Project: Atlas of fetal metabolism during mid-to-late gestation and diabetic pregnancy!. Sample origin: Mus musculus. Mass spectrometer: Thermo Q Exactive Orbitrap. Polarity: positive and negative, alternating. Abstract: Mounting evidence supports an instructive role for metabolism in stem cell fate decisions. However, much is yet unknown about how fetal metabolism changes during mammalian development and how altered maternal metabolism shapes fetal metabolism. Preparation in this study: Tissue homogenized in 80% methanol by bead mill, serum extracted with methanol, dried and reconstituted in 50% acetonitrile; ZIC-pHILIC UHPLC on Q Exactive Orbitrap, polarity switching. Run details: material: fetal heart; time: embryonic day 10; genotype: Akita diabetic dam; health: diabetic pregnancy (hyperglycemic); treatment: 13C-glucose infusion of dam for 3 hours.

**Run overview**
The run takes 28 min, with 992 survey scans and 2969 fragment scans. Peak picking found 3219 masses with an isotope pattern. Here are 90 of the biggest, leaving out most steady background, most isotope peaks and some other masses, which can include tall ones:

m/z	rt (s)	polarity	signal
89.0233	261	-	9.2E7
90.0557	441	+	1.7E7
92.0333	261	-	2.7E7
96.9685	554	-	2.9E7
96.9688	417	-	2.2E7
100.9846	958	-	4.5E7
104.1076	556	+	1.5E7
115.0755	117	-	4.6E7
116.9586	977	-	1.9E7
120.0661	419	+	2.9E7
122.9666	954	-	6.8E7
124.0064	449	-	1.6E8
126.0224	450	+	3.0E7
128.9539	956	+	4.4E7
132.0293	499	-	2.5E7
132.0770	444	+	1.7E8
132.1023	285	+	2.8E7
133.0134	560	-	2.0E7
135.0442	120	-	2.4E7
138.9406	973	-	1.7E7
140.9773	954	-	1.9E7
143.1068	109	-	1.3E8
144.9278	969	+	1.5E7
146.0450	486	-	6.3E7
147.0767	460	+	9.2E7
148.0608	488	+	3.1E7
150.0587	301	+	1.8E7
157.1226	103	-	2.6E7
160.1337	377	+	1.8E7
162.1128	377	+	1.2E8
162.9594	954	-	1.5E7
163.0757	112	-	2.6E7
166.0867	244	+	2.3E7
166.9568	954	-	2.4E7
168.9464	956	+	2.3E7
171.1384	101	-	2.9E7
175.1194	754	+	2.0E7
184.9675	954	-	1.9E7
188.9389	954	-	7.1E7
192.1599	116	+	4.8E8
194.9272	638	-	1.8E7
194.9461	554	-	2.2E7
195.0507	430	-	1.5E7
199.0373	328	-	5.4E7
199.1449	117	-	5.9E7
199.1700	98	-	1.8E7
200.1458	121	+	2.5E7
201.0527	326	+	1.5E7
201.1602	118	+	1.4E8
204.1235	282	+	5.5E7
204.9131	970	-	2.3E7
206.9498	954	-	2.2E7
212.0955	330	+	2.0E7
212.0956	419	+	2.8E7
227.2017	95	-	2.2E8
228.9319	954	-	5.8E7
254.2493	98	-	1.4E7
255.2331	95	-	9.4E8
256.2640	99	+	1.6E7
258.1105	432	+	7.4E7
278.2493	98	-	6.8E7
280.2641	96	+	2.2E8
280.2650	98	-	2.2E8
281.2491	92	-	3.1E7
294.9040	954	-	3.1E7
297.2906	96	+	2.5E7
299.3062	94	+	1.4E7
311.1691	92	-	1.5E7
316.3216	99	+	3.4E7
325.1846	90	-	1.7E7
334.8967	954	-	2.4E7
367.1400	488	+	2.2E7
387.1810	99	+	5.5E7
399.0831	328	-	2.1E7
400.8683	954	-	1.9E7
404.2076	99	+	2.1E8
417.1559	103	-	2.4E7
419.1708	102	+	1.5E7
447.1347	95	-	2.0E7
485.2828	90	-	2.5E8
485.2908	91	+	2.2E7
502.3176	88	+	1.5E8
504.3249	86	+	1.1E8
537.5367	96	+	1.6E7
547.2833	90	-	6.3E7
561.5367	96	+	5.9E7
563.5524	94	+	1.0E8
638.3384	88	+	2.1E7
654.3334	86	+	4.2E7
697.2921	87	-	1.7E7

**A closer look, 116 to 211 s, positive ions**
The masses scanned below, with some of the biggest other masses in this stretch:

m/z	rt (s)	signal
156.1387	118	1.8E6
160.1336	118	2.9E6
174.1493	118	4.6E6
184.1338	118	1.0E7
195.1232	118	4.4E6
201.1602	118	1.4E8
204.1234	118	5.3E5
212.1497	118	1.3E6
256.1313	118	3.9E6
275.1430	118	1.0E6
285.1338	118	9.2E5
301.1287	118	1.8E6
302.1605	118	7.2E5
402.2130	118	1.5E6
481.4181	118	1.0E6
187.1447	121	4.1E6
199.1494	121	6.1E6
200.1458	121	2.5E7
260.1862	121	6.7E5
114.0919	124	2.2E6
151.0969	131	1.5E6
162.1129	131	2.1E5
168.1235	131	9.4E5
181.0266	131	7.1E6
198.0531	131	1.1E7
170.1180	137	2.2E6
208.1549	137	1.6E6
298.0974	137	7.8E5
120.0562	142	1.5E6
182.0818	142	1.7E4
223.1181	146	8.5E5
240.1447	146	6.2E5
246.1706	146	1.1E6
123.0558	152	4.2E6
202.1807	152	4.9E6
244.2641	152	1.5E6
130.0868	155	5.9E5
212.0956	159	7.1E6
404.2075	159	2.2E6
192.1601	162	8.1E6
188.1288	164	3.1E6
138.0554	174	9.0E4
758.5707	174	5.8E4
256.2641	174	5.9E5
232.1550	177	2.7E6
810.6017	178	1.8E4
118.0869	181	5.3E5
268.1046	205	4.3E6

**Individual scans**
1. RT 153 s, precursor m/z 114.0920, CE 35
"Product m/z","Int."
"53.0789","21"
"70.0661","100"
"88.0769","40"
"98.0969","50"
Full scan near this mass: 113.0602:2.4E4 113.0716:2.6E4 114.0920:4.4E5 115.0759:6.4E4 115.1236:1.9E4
Tentative composition C6H12NO+. Estimated probability 0.76.
Fragment ions: 88.0769 = C4H10NO+ | 70.0661 = C4H8N+
Possible structures for C6H13NO2 [M+H-H2O]+ (probability): 4-(2-Hydroxyethyl)morpholine, OCCN1CCOCC1 (0.18) | none of these (0.82)

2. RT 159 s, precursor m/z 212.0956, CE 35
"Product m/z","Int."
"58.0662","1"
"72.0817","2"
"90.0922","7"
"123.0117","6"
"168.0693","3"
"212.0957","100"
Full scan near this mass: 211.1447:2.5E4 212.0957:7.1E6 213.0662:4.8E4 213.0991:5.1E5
The ion is C7H18NO4S+. Estimated probability 1.00. Likely class: Organic sulfonic acids and derivatives.
Fragment ions: 212.0957 = C7H18NO4S+ (precursor) | 168.0693 = C5H14NO3S+ | 123.0117 = C3H7O3S+ | 90.0922 = C4H12NO+ | 72.0817 = C4H10N+ | 58.0662 = C3H8N+

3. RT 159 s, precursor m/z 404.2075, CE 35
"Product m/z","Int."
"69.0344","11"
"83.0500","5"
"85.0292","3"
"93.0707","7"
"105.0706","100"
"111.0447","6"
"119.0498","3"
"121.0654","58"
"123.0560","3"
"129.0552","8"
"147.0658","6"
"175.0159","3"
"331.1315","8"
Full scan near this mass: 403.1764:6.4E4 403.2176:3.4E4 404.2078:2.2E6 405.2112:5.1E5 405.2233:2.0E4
Likely formula C22H26O6 ([M+NH4]+, ion C22H30NO6+). Estimated probability 0.98.
Fragment ions: 147.0658 = C6H11O4+ | 129.0552 = C6H9O3+ | 121.0654 = C8H9O+ | 111.0447 = C6H7O2+ | 105.0706 = C8H9+ | 93.0707 = C7H9+ | 83.0500 = C5H7O+ | 69.0344 = C4H5O+
Possible structures for C22H26O6 [M+NH4]+ (probability): Cc1ccc(C2OC3COC(c4ccc(C)cc4)OC3C(C(O)CO)O2)cc1 (0.47) | Cc1ccc(C2OCC(C(O)C(O)C3COC(c4ccc(C)cc4)O3)O2)cc1 (0.09) | Cc1ccccc1C1OC2COC(c3ccccc3C)OC2C(C(O)CO)O1 (0.04) | Cc1ccc(C2OCC(C3OC(c4ccc(C)cc4)OC3C(O)CO)O2)cc1 (0.03) | none of these (0.37)

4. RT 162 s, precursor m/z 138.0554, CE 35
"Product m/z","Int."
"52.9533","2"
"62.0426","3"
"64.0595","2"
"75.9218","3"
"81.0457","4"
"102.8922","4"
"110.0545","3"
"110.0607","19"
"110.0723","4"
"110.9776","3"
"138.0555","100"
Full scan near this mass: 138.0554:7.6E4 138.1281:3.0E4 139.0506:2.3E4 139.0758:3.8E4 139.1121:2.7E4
Tentative composition C7H8NO2+.

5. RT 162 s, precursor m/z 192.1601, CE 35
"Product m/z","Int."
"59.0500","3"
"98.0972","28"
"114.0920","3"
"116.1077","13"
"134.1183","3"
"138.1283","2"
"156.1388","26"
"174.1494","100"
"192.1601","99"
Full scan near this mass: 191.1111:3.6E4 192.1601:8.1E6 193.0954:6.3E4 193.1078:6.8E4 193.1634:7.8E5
Neutral formula C9H21NO3 ([M+H]+); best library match Triisopropanolamine, SMILES CC(O)CN(CC(C)O)CC(C)O.
Fragment ions: 192.1601 = C9H22NO3+ (precursor) | 174.1494 = C9H20NO2+ | 156.1388 = C9H18NO+ | 138.1283 = C9H16N+ | 116.1077 = C6H14NO+ | 114.0920 = C6H12NO+ | 98.0972 = C6H12N+ | 59.0500 = C3H7O+

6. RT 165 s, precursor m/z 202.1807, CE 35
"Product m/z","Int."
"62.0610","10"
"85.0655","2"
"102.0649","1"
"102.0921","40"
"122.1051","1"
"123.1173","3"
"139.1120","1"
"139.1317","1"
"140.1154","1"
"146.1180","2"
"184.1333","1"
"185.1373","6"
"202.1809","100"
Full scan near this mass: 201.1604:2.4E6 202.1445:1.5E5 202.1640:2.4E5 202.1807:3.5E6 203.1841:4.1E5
Likely 4-Hydroxy-1-(2-hydroxyethyl)-2,2,6,6-tetramethylpiperidine, CC1(C)CC(O)CC(C)(C)N1CCO (C11H23NO2, [M+H]+). Estimated probability 0.77.
Fragment ions: 202.1809 = C11H24NO2+ (precursor) | 146.1180 = C7H16NO2+ | 123.1173 = C9H15+ | 102.0921 = C5H12NO+ | 85.0655 = C5H9O+ | 62.0610 = C2H8NO+
Possible structures for C11H23NO2 [M+H]+ (probability): 4-Hydroxy-1-(2-hydroxyethyl)-2,2,6,6-tetramethylpiperidine, CC1(C)CC(O)CC(C)(C)N1CCO (0.77) | 1-(2-hydroxyethyl)-2,2,5,6-tetramethylpiperidin-4-ol, CC1C(O)CC(C)(C)N(CCO)C1C (0.04) | 1-(2-hydroxyethyl)-2,2,5,5-tetramethylpiperidin-4-ol, CC1(C)CN(CCO)C(C)(C)CC1O (0.04) | none of these (0.15)

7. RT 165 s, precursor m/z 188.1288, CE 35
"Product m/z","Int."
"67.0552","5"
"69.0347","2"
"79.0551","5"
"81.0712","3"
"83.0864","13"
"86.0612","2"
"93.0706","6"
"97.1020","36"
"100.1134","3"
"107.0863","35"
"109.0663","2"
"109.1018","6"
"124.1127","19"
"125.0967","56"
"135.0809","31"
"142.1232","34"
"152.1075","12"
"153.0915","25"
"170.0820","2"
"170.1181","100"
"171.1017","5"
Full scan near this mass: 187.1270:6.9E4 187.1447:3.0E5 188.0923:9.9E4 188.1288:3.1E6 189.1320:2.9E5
[M+H]+ of C9H17NO3; best candidate, uncertain: 9-amino-9-oxononanoic acid, NC(=O)CCCCCCCC(=O)O. Estimated probability 0.53.
Fragment ions: 171.1017 = C9H15O3+ | 170.1181 = C9H16NO2+ | 153.0915 = C9H13O2+ | 152.1075 = C9H14NO+ | 142.1232 = C8H16NO+ | 135.0809 = C9H11O+ | 125.0967 = C8H13O+ | 124.1127 = C8H14N+ | 109.1018 = C8H13+ | 107.0863 = C8H11+ | 97.1020 = C7H13+ | 93.0706 = C7H9+ | 83.0864 = C6H11+ | 79.0551 = C6H7+ | 67.0552 = C5H7+
Possible structures for C9H17NO3 [M+H]+ (probability): 9-amino-9-oxononanoic acid, NC(=O)CCCCCCCC(=O)O (0.53) | 8-amino-7-oxononanoic acid, CC(N)C(=O)CCCCCC(=O)O (0.07) | 8-amino-2-methyl-8-oxooctanoic acid, CC(CCCCCC(N)=O)C(=O)O (0.05) | none of these (0.35)

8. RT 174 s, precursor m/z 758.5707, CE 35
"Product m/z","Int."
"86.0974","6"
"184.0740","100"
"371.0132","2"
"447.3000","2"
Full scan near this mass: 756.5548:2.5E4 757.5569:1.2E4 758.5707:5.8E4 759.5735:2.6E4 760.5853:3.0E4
Likely the lipid PC 34:2 (C42H80NO8P, [M+H]+). Estimated probability 0.89.
Fragment ions: 184.0740 = C5H15NO4P+ | 86.0974 = C5H12N+

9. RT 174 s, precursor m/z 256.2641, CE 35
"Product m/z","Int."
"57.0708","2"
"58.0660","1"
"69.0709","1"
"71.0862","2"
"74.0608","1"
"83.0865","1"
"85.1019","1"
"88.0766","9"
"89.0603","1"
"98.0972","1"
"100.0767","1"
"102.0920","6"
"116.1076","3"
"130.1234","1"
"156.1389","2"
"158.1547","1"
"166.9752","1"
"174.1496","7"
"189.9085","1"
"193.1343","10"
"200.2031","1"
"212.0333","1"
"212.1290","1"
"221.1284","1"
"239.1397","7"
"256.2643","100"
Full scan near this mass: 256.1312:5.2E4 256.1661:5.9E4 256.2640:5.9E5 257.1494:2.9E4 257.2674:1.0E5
[M+H]+ of C16H33NO; probably Palmitamide, CCCCCCCCCCCCCCCC(N)=O or a near isomer. Estimated probability 0.88.
Fragment ions: 256.2643 = C16H34NO+ (precursor) | 158.1547 = C9H20NO+ | 156.1389 = C9H18NO+ | 130.1234 = C7H16NO+ | 116.1076 = C6H14NO+ | 102.0920 = C5H12NO+ | 100.0767 = C5H10NO+ | 98.0972 = C6H12N+ | 88.0766 = C4H10NO+ | 85.1019 = C6H13+ | 83.0865 = C6H11+ | 74.0608 = C3H8NO+ | 71.0862 = C5H11+ | 69.0709 = C5H9+ | 58.0660 = C3H8N+ | 57.0708 = C4H9+

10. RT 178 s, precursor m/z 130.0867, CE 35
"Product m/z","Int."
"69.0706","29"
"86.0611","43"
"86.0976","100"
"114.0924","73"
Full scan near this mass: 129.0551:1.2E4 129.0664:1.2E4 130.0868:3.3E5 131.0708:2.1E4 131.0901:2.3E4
The ion is C6H12NO2+. Estimated probability 0.99.
Fragment ions: 86.0976 = C5H12N+ | 86.0611 = C4H8NO+ | 69.0706 = C5H9+

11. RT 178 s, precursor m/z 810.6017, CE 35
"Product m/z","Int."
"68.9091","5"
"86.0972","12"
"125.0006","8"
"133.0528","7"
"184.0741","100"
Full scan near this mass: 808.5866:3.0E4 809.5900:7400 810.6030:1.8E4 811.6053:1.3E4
phosphatidylcholine; PC 38:4; C46H84NO8P; [M+H]+. Only the total of carbons and double bonds is known.
Fragment ions: 184.0741 = C5H15NO4P+ | 125.0006 = C2H6O4P+ | 86.0972 = C5H12N+

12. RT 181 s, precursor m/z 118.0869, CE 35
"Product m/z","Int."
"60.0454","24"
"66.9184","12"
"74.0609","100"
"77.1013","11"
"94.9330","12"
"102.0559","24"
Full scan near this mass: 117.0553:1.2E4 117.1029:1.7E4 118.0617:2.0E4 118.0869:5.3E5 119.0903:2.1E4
The ion is C5H12NO2+. Estimated probability 0.98.
Fragment ions: 102.0559 = C4H8NO2+ | 74.0609 = C3H8NO+ | 60.0454 = C2H6NO+

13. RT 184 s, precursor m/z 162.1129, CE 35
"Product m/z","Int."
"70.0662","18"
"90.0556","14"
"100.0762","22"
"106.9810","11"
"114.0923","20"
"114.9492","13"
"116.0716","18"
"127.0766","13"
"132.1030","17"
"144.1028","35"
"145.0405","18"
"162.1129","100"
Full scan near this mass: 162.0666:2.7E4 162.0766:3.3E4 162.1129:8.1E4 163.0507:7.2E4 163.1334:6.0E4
The ion is C7H16NO3+. Estimated probability 0.99.
Fragment ions: 162.1129 = C7H16NO3+ (precursor) | 144.1028 = C7H14NO2+ | 132.1030 = C6H14NO2+ | 127.0766 = C7H11O2+ | 116.0716 = C5H10NO2+ | 114.0923 = C6H12NO+ | 100.0762 = C5H10NO+ | 90.0556 = C3H8NO2+ | 70.0662 = C4H8N+

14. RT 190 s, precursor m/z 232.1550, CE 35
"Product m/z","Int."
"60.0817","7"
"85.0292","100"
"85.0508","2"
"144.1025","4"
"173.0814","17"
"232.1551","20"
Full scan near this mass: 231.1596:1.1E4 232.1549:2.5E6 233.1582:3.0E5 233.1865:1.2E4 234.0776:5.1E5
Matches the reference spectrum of CAR 4:0: C11H22NO4, ion [M]+.
Fragment ions: 232.1551 = C11H22NO4+ (precursor) | 173.0814 = C8H13O4+ | 144.1025 = C7H14NO2+ | 85.0292 = C4H5O2+ | 60.0817 = C3H10N+

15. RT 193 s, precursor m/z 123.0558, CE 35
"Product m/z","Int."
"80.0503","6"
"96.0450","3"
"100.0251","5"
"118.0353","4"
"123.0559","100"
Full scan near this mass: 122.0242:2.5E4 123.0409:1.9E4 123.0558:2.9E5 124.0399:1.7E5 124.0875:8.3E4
[M+H]+ of C6H6N2O: Nicotinamide, NC(=O)c1cccnc1.

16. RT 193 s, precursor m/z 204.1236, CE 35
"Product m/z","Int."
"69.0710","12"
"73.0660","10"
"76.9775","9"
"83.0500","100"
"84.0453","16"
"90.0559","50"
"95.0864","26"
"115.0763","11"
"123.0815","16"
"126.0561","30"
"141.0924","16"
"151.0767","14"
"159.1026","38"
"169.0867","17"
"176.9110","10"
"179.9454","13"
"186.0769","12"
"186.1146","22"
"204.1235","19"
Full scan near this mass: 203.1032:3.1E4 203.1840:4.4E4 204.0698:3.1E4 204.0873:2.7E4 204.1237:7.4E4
The ion is C9H18NO4+. Estimated probability 0.99. Likely class: Carboxylic acids and derivatives.
Fragment ions: 204.1235 = C9H18NO4+ (precursor) | 169.0867 = C9H13O3+ | 159.1026 = C8H15O3+ | 151.0767 = C9H11O2+ | 141.0924 = C8H13O2+ | 126.0561 = C6H8NO2+ | 123.0815 = C8H11O+ | 115.0763 = C6H11O2+ | 95.0864 = C7H11+ | 90.0559 = C3H8NO2+ | 84.0453 = C4H6NO+ | 83.0500 = C5H7O+ | 73.0660 = C4H9O+ | 69.0710 = C5H9+

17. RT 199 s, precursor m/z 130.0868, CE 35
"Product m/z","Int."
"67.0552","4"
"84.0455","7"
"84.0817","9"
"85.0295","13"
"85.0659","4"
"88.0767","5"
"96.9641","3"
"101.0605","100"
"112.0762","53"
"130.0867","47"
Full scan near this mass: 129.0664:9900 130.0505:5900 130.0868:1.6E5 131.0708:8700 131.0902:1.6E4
The ion is C6H12NO2+. Estimated probability 1.00.
Fragment ions: 130.0867 = C6H12NO2+ (precursor) | 112.0762 = C6H10NO+ | 101.0605 = C5H9O2+ | 88.0767 = C4H10NO+ | 85.0295 = C4H5O2+ | 84.0817 = C5H10N+ | 84.0455 = C4H6NO+

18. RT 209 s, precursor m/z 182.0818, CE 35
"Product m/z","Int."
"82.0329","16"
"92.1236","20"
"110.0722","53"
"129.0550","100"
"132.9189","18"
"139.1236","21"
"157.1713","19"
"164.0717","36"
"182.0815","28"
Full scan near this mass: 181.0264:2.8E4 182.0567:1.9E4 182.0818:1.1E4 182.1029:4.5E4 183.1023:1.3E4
Tentative composition C9H12NO3+. Estimated probability 0.72. The spectrum may be mixed.
Fragment ions: 182.0815 = C9H12NO3+ (precursor) | 164.0717 = C9H10NO2+ | 129.0550 = C6H9O3+
Possible structures for C9H11NO3 [M+H]+ (probability): CC1=C(C=O)C(=O)N2CCCC12O (0.15) | none of these (0.85)

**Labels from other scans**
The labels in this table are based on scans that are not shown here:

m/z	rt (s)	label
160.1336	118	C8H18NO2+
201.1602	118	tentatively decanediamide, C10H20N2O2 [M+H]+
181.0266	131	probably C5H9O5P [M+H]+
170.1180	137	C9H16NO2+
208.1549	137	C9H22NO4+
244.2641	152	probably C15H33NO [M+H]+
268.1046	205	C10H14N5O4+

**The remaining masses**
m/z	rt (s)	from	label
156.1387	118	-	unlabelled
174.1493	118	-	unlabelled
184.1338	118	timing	probably [M+H-NH3]+ of the molecule that gives 201.1602 (tentatively decanediamide)
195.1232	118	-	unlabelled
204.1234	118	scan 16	C9H18NO4+
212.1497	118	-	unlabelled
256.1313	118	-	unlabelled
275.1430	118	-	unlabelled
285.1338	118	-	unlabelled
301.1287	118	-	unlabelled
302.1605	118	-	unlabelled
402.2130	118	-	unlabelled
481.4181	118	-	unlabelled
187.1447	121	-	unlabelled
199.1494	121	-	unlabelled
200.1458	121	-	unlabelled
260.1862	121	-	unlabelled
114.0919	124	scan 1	tentatively C6H12NO+
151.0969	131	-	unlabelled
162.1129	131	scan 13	C7H16NO3+
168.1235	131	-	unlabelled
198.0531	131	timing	probably [M+NH4]+ of the molecule that gives 181.0266 (C5H9O5P)
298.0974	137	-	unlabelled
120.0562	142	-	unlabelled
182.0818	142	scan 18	tentatively C9H12NO3+ (the spectrum may be mixed)
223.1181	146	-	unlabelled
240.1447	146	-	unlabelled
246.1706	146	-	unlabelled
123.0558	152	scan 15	likely Nicotinamide, C6H6N2O [M+H]+
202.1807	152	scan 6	likely 4-Hydroxy-1-(2-hydroxyethyl)-2,2,6,6-tetramethylpiperidine, C11H23NO2 [M+H]+, usually a lab contaminant
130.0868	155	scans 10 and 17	C6H12NO2+
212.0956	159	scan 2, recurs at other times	C7H18NO4S+ (perhaps background, or a peak's tail)
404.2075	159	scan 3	probably C22H26O6 [M+NH4]+
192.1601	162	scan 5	putatively Triisopropanolamine, C9H21NO3 [M+H]+, usually a lab contaminant
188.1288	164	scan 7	tentatively 9-amino-9-oxononanoic acid, C9H17NO3 [M+H]+
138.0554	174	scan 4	tentatively C7H8NO2+
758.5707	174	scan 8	likely PC 34:2, C42H80NO8P [M+H]+
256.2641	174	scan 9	likely Palmitamide or an isomer, C16H33NO [M+H]+, usually a lab contaminant
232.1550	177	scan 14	putatively CAR 4:0, C11H22NO4 [M]+
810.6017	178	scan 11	PC 38:4, C46H84NO8P [M+H]+
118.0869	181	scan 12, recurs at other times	C5H12NO2+ (perhaps background, or a peak's tail)

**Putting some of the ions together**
- At 118 s, 2 masses probably come from one molecule, tentatively decanediamide (C10H20N2O2): 201.1602 [M+H]+ and 184.1338 [M+H-NH3]+.
- At 131 s, 2 masses probably come from one molecule, C5H9O5P: 181.0266 [M+H]+ and 198.0531 [M+NH4]+.